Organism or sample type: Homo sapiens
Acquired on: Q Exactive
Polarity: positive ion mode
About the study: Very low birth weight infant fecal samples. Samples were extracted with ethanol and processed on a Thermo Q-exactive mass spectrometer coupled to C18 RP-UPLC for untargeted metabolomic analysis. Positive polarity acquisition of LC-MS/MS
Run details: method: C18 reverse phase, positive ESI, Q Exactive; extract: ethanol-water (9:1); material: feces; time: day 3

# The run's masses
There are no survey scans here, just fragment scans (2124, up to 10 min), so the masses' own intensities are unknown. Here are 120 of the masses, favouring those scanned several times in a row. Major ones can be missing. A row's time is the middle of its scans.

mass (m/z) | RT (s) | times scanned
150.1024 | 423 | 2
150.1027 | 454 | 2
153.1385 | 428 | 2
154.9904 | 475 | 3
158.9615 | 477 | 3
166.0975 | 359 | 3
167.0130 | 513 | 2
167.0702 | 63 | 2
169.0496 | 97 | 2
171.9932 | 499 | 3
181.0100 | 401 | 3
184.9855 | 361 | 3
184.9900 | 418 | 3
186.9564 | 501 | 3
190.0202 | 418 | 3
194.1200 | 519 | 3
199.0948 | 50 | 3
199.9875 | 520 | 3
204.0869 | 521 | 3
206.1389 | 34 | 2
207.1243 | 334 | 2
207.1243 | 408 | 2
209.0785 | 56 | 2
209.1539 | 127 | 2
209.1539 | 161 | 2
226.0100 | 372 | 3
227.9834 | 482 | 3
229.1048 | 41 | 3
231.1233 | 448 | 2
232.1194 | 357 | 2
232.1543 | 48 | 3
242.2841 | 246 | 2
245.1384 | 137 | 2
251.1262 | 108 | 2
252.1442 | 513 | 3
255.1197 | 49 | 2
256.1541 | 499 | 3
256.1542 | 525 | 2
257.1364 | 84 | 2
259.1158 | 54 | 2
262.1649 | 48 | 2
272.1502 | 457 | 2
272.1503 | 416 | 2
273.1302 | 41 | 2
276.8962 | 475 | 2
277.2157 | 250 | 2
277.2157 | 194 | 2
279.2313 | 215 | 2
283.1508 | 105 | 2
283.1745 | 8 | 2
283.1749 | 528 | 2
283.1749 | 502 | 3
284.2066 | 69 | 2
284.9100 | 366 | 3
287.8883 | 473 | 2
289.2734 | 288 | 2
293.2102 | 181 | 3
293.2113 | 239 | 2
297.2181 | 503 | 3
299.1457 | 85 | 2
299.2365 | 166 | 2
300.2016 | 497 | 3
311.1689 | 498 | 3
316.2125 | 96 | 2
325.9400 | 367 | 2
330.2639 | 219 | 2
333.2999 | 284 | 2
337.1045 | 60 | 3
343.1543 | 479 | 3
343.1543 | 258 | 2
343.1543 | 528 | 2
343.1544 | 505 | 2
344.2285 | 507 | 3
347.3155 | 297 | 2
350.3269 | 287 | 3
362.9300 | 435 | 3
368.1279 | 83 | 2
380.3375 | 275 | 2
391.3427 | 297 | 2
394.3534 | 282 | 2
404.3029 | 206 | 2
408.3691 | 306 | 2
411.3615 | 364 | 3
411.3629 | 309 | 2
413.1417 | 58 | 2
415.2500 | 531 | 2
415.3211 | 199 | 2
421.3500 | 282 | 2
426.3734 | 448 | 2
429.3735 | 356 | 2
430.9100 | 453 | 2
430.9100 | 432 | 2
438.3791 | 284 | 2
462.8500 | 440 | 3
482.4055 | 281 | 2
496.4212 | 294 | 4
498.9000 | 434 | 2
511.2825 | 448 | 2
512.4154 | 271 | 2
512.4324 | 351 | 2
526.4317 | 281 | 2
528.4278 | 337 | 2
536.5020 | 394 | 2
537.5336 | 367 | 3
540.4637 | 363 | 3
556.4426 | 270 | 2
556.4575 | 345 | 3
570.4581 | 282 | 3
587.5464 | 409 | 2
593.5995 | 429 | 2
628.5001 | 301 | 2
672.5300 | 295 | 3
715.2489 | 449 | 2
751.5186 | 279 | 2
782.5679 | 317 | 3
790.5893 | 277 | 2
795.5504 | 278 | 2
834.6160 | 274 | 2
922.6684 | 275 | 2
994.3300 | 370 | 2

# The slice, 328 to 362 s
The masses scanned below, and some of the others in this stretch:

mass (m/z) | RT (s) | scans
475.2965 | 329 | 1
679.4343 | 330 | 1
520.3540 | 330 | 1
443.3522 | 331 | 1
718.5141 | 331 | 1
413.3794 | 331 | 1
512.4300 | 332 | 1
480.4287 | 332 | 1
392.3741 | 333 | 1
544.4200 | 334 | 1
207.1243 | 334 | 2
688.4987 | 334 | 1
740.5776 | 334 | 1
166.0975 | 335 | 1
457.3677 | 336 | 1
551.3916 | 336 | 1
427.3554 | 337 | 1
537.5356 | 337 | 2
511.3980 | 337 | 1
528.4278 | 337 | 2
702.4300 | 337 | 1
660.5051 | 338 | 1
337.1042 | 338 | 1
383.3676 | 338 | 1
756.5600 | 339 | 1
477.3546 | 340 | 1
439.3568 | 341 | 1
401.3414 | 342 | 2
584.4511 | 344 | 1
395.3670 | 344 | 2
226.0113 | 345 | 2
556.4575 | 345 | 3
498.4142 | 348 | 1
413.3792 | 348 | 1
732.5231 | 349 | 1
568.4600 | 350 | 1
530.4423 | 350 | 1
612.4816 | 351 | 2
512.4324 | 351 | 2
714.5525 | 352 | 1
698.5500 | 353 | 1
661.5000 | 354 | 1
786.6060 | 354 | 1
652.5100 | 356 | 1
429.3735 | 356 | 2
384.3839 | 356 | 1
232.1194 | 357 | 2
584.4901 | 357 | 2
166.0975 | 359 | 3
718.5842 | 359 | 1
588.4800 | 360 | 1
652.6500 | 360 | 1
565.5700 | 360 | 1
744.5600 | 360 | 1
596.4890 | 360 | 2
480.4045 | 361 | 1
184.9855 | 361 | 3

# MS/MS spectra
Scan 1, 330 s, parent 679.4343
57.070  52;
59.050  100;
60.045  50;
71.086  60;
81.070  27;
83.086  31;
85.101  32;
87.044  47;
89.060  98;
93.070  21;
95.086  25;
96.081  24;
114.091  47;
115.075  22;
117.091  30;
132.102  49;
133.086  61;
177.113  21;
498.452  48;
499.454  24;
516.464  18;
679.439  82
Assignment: Best ion formula, uncertain: C36H64NaO10+.
Peak assignments: m/z 57.070 C4H9+; m/z 59.050 C3H7O+; m/z 71.086 C5H11+; m/z 81.070 C6H9+; m/z 83.086 C6H11+; m/z 85.101 C6H13+; m/z 87.044 C4H7O2+; m/z 93.070 C7H9+; m/z 95.086 C7H11+; m/z 115.075 C6H11O2+; m/z 117.091 C6H13O2+; m/z 499.454 C34H59O2+; m/z 679.439 C36H64NaO10+ (precursor)

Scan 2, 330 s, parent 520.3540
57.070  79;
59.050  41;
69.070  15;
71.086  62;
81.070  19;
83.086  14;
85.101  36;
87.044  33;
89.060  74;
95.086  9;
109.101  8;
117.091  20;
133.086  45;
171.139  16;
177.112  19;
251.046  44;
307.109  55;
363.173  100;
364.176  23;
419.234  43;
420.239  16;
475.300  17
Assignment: Likely formula C30H47O4P ([M+NH4]+, ion C30H51NO4P+). Estimated probability 0.75.
Peak assignments: m/z 57.070 C4H9+; m/z 59.050 C3H7O+; m/z 69.070 C5H9+; m/z 71.086 C5H11+; m/z 81.070 C6H9+; m/z 83.086 C6H11+; m/z 85.101 C6H13+; m/z 95.086 C7H11+; m/z 109.101 C8H13+; m/z 251.046 C12H12O4P+; m/z 307.109 C16H20O4P+; m/z 363.173 C20H28O4P+; m/z 419.234 C24H36O4P+; m/z 475.300 C28H44O4P+ (loss of C2H7N)
Ranked candidates for C30H47O4P [M+NH4]+: bis(2,4-ditert-butylphenyl) ethyl phosphate, CCOP(=O)(Oc1ccc(C(C)(C)C)cc1C(C)(C)C)Oc1ccc(C(C)(C)C)cc1C(C)(C)C, p=45%; other, p=55%

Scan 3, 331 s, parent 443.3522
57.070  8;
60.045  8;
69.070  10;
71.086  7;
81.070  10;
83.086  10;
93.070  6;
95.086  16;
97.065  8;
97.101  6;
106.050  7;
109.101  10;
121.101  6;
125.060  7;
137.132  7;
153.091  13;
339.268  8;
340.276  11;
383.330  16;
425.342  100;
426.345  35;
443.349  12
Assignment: Likely formula C29H46O3 ([M+H]+, ion C29H47O3+). Estimated probability 0.83.
Peak assignments: m/z 57.070 C4H9+; m/z 69.070 C5H9+; m/z 71.086 C5H11+; m/z 81.070 C6H9+; m/z 83.086 C6H11+; m/z 93.070 C7H9+; m/z 95.086 C7H11+; m/z 97.065 C6H9O+; m/z 97.101 C7H13+; m/z 109.101 C8H13+; m/z 121.101 C9H13+; m/z 125.060 C7H9O2+; m/z 137.132 C10H17+; m/z 153.091 C9H13O2+; m/z 339.268 C24H35O+; m/z 340.276 C24H36O+•; m/z 383.330 C27H43O+ (loss of C2H4O2); m/z 425.342 C29H45O2+ (loss of H2O); m/z 443.349 C29H47O3+ (precursor)
Ranked candidates for C29H46O3 [M+H]+: 7-Oxocholesteryl acetate, CC(=O)OC1CCC2(C)C(=CC(=O)C3C2CCC2(C)C(C(C)CCCC(C)C)CCC32)C1, p=24%; CC(=O)C1(O)CCC2(C)C(=CC(=O)C3C2CCC2(C)C(C(C)CCCC(C)C)CCC32)C1, p=4%; other, p=72%

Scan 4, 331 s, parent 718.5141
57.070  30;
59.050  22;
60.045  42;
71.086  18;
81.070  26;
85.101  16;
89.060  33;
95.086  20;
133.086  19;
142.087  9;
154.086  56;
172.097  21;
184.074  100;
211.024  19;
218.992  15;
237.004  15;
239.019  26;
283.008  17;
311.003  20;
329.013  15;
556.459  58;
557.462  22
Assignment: Precursor loses C6H10O5 to 556.459. By mass alone: 95.086 C7H11+, 89.060 C4H9O2+, 85.101 C6H13+, 81.070 C6H9+, 71.086 C5H11+, 60.045 C2H6NO+, 59.050 C3H7O+, 57.070 C4H9+. Formula: undetermined. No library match.

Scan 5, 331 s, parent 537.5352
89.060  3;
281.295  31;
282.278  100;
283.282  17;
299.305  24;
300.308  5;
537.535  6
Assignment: Tentatively N-[2-(hexadecanoylamino)ethyl]hexadecanamide, CCCCCCCCCCCCCCCC(=O)NCCNC(=O)CCCCCCCCCCCCCCC or a related isomer (C34H68N2O2, [M+H]+). Estimated probability 0.68. Likely class: Fatty Acyls.
Peak assignments: m/z 281.295 C18H37N2+; m/z 282.278 C18H36NO+; m/z 299.305 C18H39N2O+; m/z 537.535 C34H69N2O2+ (precursor)

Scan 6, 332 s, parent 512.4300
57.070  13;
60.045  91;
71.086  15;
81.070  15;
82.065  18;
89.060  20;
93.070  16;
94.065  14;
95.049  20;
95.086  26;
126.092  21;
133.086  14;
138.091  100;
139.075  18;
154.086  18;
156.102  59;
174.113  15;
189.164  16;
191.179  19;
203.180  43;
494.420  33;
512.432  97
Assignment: Best ion formula, uncertain: C30H58NO5+. A better scan would help confirm this. Estimated probability 0.69.
Peak assignments: m/z 57.070 C4H9+; m/z 71.086 C5H11+; m/z 81.070 C6H9+; m/z 93.070 C7H9+; m/z 95.049 C6H7O+; m/z 95.086 C7H11+; m/z 139.075 C8H11O2+; m/z 154.086 C8H12NO2+; m/z 156.102 C8H14NO2+; m/z 174.113 C8H16NO3+; m/z 189.164 C14H21+; m/z 191.179 C14H23+; m/z 203.180 C15H23+; m/z 494.420 C30H56NO4+ (loss of H2O); m/z 512.432 C30H58NO5+ (precursor)

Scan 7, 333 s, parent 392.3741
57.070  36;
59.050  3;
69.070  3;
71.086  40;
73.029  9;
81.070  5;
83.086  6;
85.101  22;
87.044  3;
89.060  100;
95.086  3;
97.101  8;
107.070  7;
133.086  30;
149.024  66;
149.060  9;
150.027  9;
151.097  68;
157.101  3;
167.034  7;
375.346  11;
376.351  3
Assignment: Tentatively 2-[2-(2-hexadecoxyethoxy)ethoxy]ethanol, CCCCCCCCCCCCCCCCOCCOCCOCCO or a related isomer (C22H46O4, [M+NH4]+). Estimated probability 0.52.
Peak assignments: m/z 57.070 C4H9+; m/z 71.086 C5H11+; m/z 73.029 C3H5O2+; m/z 81.070 C6H9+; m/z 83.086 C6H11+; m/z 85.101 C6H13+; m/z 97.101 C7H13+; m/z 107.070 C4H11O3+; m/z 151.097 C6H15O4+; m/z 375.346 C22H47O4+ (loss of NH3)

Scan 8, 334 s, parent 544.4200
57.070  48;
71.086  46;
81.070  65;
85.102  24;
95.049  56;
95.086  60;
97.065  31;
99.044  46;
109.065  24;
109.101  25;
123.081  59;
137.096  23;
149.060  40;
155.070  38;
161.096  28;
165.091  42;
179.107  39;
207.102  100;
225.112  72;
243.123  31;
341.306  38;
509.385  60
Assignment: Likely formula C30H54O7 ([M+NH4]+, ion C30H58NO7+). Estimated probability 0.82.
Peak assignments: m/z 57.070 C4H9+; m/z 71.086 C5H11+; m/z 81.070 C6H9+; m/z 85.102 C6H13+; m/z 95.049 C6H7O+; m/z 95.086 C7H11+; m/z 97.065 C6H9O+; m/z 99.044 C5H7O2+; m/z 109.065 C7H9O+; m/z 109.101 C8H13+; m/z 123.081 C8H11O+; m/z 137.096 C9H13O+; m/z 149.060 C9H9O2+; m/z 155.070 C8H11O3+; m/z 161.096 C11H13O+; m/z 165.091 C10H13O2+; m/z 179.107 C11H15O2+; m/z 207.102 C12H15O3+; m/z 225.112 C12H17O4+; m/z 243.123 C12H19O5+; m/z 341.306 C21H41O3+; m/z 509.385 C30H53O6+ (loss of H2O + NH3)

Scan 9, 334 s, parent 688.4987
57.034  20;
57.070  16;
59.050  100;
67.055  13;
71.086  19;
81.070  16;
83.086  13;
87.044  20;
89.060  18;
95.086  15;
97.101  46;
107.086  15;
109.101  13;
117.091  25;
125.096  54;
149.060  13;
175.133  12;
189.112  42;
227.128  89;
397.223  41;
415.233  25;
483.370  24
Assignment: Best ion formula, uncertain: C37H70NO10+.
Peak assignments: m/z 57.034 C3H5O+; m/z 57.070 C4H9+; m/z 59.050 C3H7O+; m/z 67.055 C5H7+; m/z 71.086 C5H11+; m/z 81.070 C6H9+; m/z 83.086 C6H11+; m/z 87.044 C4H7O2+; m/z 95.086 C7H11+; m/z 97.101 C7H13+; m/z 107.086 C8H11+; m/z 109.101 C8H13+; m/z 117.091 C6H13O2+; m/z 125.096 C8H13O+; m/z 149.060 C9H9O2+; m/z 175.133 C9H19O3+; m/z 189.112 C9H17O4+; m/z 227.128 C12H19O4+; m/z 415.233 C21H35O8+; m/z 483.370 C28H51O6+

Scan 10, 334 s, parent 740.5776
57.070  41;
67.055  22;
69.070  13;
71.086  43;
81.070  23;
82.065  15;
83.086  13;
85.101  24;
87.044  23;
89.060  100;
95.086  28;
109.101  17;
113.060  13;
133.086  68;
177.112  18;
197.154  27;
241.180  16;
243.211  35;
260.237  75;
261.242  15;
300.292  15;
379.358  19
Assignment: By mass alone: 109.101 C8H13+, 95.086 C7H11+, 89.060 C4H9O2+, 87.044 C4H7O2+, 85.101 C6H13+, 83.086 C6H11+, 82.065 C5H8N+, 81.070 C6H9+, 71.086 C5H11+, 69.070 C5H9+, 67.055 C5H7+, 57.070 C4H9+. Tentative formulas, best first: C39H83NO9P+ 0.13. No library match.

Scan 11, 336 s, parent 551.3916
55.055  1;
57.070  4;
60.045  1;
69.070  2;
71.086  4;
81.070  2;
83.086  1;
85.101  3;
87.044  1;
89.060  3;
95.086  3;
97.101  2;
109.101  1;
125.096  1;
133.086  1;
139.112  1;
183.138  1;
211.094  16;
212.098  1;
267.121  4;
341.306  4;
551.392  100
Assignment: Best ion formula, uncertain: C30H56NaO7+.
Peak assignments: m/z 55.055 C4H7+; m/z 57.070 C4H9+; m/z 69.070 C5H9+; m/z 71.086 C5H11+; m/z 81.070 C6H9+; m/z 83.086 C6H11+; m/z 85.101 C6H13+; m/z 87.044 C4H7O2+; m/z 95.086 C7H11+; m/z 97.101 C7H13+; m/z 109.101 C8H13+; m/z 125.096 C8H13O+; m/z 139.112 C9H15O+; m/z 183.138 C11H19O2+; m/z 211.094 C9H16NaO4+; m/z 267.121 C12H20NaO5+; m/z 341.306 C21H41O3+; m/z 551.392 C30H56NaO7+ (precursor)

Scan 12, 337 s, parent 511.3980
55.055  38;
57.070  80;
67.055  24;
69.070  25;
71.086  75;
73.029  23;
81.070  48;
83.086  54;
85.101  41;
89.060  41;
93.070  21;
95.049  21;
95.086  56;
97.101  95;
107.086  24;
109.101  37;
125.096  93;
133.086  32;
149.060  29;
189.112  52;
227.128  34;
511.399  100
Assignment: Best ion formula, uncertain: C30H55O6+. Estimated probability 0.81.
Peak assignments: m/z 55.055 C4H7+; m/z 57.070 C4H9+; m/z 67.055 C5H7+; m/z 69.070 C5H9+; m/z 71.086 C5H11+; m/z 73.029 C3H5O2+; m/z 81.070 C6H9+; m/z 83.086 C6H11+; m/z 85.101 C6H13+; m/z 93.070 C7H9+; m/z 95.049 C6H7O+; m/z 95.086 C7H11+; m/z 97.101 C7H13+; m/z 107.086 C8H11+; m/z 109.101 C8H13+; m/z 125.096 C8H13O+; m/z 149.060 C9H9O2+; m/z 189.112 C9H17O4+; m/z 227.128 C12H19O4+; m/z 511.399 C30H55O6+ (precursor)

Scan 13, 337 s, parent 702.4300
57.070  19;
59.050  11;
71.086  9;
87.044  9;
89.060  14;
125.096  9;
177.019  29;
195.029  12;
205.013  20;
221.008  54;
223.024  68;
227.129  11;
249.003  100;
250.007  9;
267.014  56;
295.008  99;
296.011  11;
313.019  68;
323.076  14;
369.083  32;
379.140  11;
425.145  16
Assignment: By mass alone: 89.060 C4H9O2+, 87.044 C4H7O2+, 71.086 C5H11+, 59.050 C3H7O+, 57.070 C4H9+. Formula: undetermined. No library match.

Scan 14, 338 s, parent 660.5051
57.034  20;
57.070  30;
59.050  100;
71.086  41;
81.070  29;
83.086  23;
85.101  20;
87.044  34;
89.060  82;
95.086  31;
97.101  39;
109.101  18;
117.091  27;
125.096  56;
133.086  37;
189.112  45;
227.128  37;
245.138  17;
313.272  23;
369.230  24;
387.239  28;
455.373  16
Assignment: Best ion formula, uncertain: C36H70NO9+.
Peak assignments: m/z 57.034 C3H5O+; m/z 57.070 C4H9+; m/z 59.050 C3H7O+; m/z 71.086 C5H11+; m/z 81.070 C6H9+; m/z 83.086 C6H11+; m/z 85.101 C6H13+; m/z 87.044 C4H7O2+; m/z 95.086 C7H11+; m/z 97.101 C7H13+; m/z 109.101 C8H13+; m/z 117.091 C6H13O2+; m/z 125.096 C8H13O+; m/z 189.112 C9H17O4+; m/z 227.128 C12H19O4+; m/z 245.138 C12H21O5+; m/z 313.272 C19H37O3+; m/z 387.239 C20H35O7+; m/z 455.373 C27H51O5+

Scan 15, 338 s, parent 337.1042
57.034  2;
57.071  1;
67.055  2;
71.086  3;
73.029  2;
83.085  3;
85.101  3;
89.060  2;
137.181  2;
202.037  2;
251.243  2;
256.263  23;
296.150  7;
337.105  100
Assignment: Best ion formula, uncertain: C18H18NaO5+. A better scan would help confirm this.

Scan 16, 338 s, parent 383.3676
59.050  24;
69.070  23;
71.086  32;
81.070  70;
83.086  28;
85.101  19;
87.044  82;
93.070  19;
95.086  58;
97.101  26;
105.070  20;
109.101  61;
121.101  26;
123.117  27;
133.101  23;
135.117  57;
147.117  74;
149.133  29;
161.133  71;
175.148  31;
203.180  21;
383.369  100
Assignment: Composition C28H47+; not identified further. Estimated probability 0.95.
Peak assignments: m/z 69.070 C5H9+; m/z 71.086 C5H11+; m/z 81.070 C6H9+; m/z 83.086 C6H11+; m/z 85.101 C6H13+; m/z 93.070 C7H9+; m/z 95.086 C7H11+; m/z 97.101 C7H13+; m/z 105.070 C8H9+; m/z 109.101 C8H13+; m/z 121.101 C9H13+; m/z 123.117 C9H15+; m/z 133.101 C10H13+; m/z 135.117 C10H15+; m/z 147.117 C11H15+; m/z 149.133 C11H17+; m/z 161.133 C12H17+; m/z 175.148 C13H19+; m/z 203.180 C15H23+; m/z 383.369 C28H47+ (precursor)
Ranked candidates for C28H48O [M+H-H2O]+: Campesterol, CC(C)C(C)CCC(C)C1CCC2C3CC=C4CC(O)CCC4(C)C3CCC12C, p=28%; other, p=72%

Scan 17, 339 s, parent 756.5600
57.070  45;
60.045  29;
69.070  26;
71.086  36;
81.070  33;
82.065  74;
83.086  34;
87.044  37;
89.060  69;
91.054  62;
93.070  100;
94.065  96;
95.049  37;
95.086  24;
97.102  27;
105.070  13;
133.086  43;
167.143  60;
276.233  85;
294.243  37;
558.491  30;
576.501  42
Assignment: By mass alone: 105.070 C8H9+, 97.102 C7H13+, 95.086 C7H11+, 94.065 C6H8N+, 93.070 C7H9+, 91.054 C7H7+, 89.060 C4H9O2+, 87.044 C4H7O2+, 83.086 C6H11+, 82.065 C5H8N+, 81.070 C6H9+, 71.086 C5H11+, 69.070 C5H9+, 60.045 C2H6NO+, 57.070 C4H9+. Tentative formulas, best first: C42H78NO10+ 0.32. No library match.

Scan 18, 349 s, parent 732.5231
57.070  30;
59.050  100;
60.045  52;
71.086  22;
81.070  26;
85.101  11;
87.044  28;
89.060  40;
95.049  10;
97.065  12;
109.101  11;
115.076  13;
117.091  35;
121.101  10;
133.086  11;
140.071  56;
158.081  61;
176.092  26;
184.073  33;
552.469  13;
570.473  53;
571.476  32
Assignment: Precursor loses C6H10O5 to 570.473. By mass alone: 121.101 C9H13+, 109.101 C8H13+, 89.060 C4H9O2+, 87.044 C4H7O2+, 85.101 C6H13+, 81.070 C6H9+, 71.086 C5H11+, 60.045 C2H6NO+, 59.050 C3H7O+, 57.070 C4H9+. Tentative formulas, best first: C39H74NO11+ 0.09. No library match.

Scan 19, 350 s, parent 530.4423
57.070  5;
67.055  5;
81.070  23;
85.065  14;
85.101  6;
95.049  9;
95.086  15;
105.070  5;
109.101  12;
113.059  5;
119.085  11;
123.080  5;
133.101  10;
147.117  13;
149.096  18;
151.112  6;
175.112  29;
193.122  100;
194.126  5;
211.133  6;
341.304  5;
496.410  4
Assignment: Likely formula C30H56O6 ([M+NH4]+, ion C30H60NO6+). Estimated probability 0.71.
Peak assignments: m/z 57.070 C4H9+; m/z 67.055 C5H7+; m/z 81.070 C6H9+; m/z 85.065 C5H9O+; m/z 85.101 C6H13+; m/z 95.049 C6H7O+; m/z 95.086 C7H11+; m/z 105.070 C8H9+; m/z 109.101 C8H13+; m/z 113.059 C6H9O2+; m/z 119.085 C9H11+; m/z 123.080 C8H11O+; m/z 133.101 C10H13+; m/z 147.117 C11H15+; m/z 149.096 C10H13O+; m/z 151.112 C10H15O+; m/z 175.112 C12H15O+; m/z 193.122 C12H17O2+; m/z 211.133 C12H19O3+; m/z 341.304 C21H41O3+

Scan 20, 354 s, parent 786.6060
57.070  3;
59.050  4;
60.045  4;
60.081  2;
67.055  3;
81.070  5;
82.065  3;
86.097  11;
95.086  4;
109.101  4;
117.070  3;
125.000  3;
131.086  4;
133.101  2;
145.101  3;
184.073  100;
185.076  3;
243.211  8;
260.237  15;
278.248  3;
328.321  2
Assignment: Composition C44H85NO8P+; not identified further. Estimated probability 1.00.
Peak assignments: m/z 81.070 C6H9+; m/z 86.097 C5H12N+; m/z 95.086 C7H11+; m/z 184.073 C5H15NO4P+; m/z 243.211 C18H27+; m/z 260.237 C18H30N+

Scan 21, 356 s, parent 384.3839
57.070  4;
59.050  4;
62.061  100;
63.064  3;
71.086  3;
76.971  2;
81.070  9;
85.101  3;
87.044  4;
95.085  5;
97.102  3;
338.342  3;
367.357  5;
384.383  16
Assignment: Lipid: NAE 22:0 (C24H49NO2, [M+H]+).
Peak assignments: m/z 57.070 C4H9+; m/z 59.050 C3H7O+; m/z 62.061 C2H8NO+; m/z 81.070 C6H9+; m/z 87.044 C4H7O2+; m/z 95.085 C7H11+; m/z 367.357 C24H47O2+ (loss of NH3); m/z 384.383 C24H50NO2+ (precursor)

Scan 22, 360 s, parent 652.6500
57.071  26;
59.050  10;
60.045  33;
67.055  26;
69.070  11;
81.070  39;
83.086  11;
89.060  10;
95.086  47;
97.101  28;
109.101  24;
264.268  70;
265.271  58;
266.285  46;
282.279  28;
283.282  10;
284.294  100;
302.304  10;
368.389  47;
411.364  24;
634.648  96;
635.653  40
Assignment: By mass alone: 109.101 C8H13+, 97.101 C7H13+, 95.086 C7H11+, 89.060 C4H9O2+, 83.086 C6H11+, 81.070 C6H9+, 69.070 C5H9+, 67.055 C5H7+, 60.045 C2H6NO+, 59.050 C3H7O+, 57.071 C4H9+. Formula: undetermined. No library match.

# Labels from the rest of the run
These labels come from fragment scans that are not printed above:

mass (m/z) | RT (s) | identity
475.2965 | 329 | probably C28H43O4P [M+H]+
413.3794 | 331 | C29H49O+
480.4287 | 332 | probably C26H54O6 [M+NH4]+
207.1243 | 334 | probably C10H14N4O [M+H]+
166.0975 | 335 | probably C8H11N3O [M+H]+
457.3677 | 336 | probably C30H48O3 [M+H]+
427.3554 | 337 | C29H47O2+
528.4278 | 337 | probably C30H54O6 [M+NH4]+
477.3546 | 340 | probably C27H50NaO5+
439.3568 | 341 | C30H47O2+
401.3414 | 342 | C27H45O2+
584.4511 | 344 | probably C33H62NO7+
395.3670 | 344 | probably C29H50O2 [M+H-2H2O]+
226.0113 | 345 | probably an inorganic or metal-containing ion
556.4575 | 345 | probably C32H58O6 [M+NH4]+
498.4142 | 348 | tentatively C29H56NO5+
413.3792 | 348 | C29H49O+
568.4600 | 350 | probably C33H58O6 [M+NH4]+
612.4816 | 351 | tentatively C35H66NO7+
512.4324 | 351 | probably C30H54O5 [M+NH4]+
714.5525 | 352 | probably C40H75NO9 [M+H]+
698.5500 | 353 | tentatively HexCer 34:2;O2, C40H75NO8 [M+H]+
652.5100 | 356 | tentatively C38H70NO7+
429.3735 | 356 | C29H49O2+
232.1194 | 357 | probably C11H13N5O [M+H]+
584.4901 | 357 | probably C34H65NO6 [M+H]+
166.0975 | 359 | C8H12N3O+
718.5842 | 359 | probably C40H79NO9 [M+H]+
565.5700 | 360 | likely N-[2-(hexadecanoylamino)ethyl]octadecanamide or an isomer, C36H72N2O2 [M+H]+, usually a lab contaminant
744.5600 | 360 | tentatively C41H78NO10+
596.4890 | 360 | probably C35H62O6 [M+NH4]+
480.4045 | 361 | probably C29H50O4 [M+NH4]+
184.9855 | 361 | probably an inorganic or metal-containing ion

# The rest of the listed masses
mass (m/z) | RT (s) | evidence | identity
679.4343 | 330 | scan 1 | tentatively C36H64NaO10+
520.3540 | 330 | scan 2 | probably C30H47O4P [M+NH4]+
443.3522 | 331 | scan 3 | probably C29H46O3 [M+H]+
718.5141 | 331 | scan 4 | unassigned
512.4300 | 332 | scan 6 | tentatively C30H58NO5+
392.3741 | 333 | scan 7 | tentatively 2-[2-(2-hexadecoxyethoxy)ethoxy]ethanol or an isomer, C22H46O4 [M+NH4]+, usually a lab contaminant
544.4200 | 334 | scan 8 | probably C30H54O7 [M+NH4]+
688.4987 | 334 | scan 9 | tentatively C37H70NO10+
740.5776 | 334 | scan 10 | unassigned
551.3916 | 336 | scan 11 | tentatively C30H56NaO7+
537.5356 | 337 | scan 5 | tentatively N-[2-(hexadecanoylamino)ethyl]hexadecanamide or an isomer, C34H68N2O2 [M+H]+, usually a lab contaminant
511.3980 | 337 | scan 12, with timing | probably [M+H]+ of the molecule that gives 528.4278 (C30H54O6)
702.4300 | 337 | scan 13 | unassigned
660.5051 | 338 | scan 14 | tentatively C36H70NO9+
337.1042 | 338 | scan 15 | tentatively C18H18NaO5+
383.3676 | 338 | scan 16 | C28H47+
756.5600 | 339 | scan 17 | unassigned
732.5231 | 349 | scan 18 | unassigned
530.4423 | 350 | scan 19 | probably C30H56O6 [M+NH4]+
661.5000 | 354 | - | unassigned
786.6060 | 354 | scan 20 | C44H85NO8P+
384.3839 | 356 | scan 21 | NAE 22:0, C24H49NO2 [M+H]+
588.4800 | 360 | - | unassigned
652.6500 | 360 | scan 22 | unassigned

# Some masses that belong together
- At 337 s, 2 masses probably come from one molecule, C30H54O6: 528.4278 [M+NH4]+ and 511.3980 [M+H]+.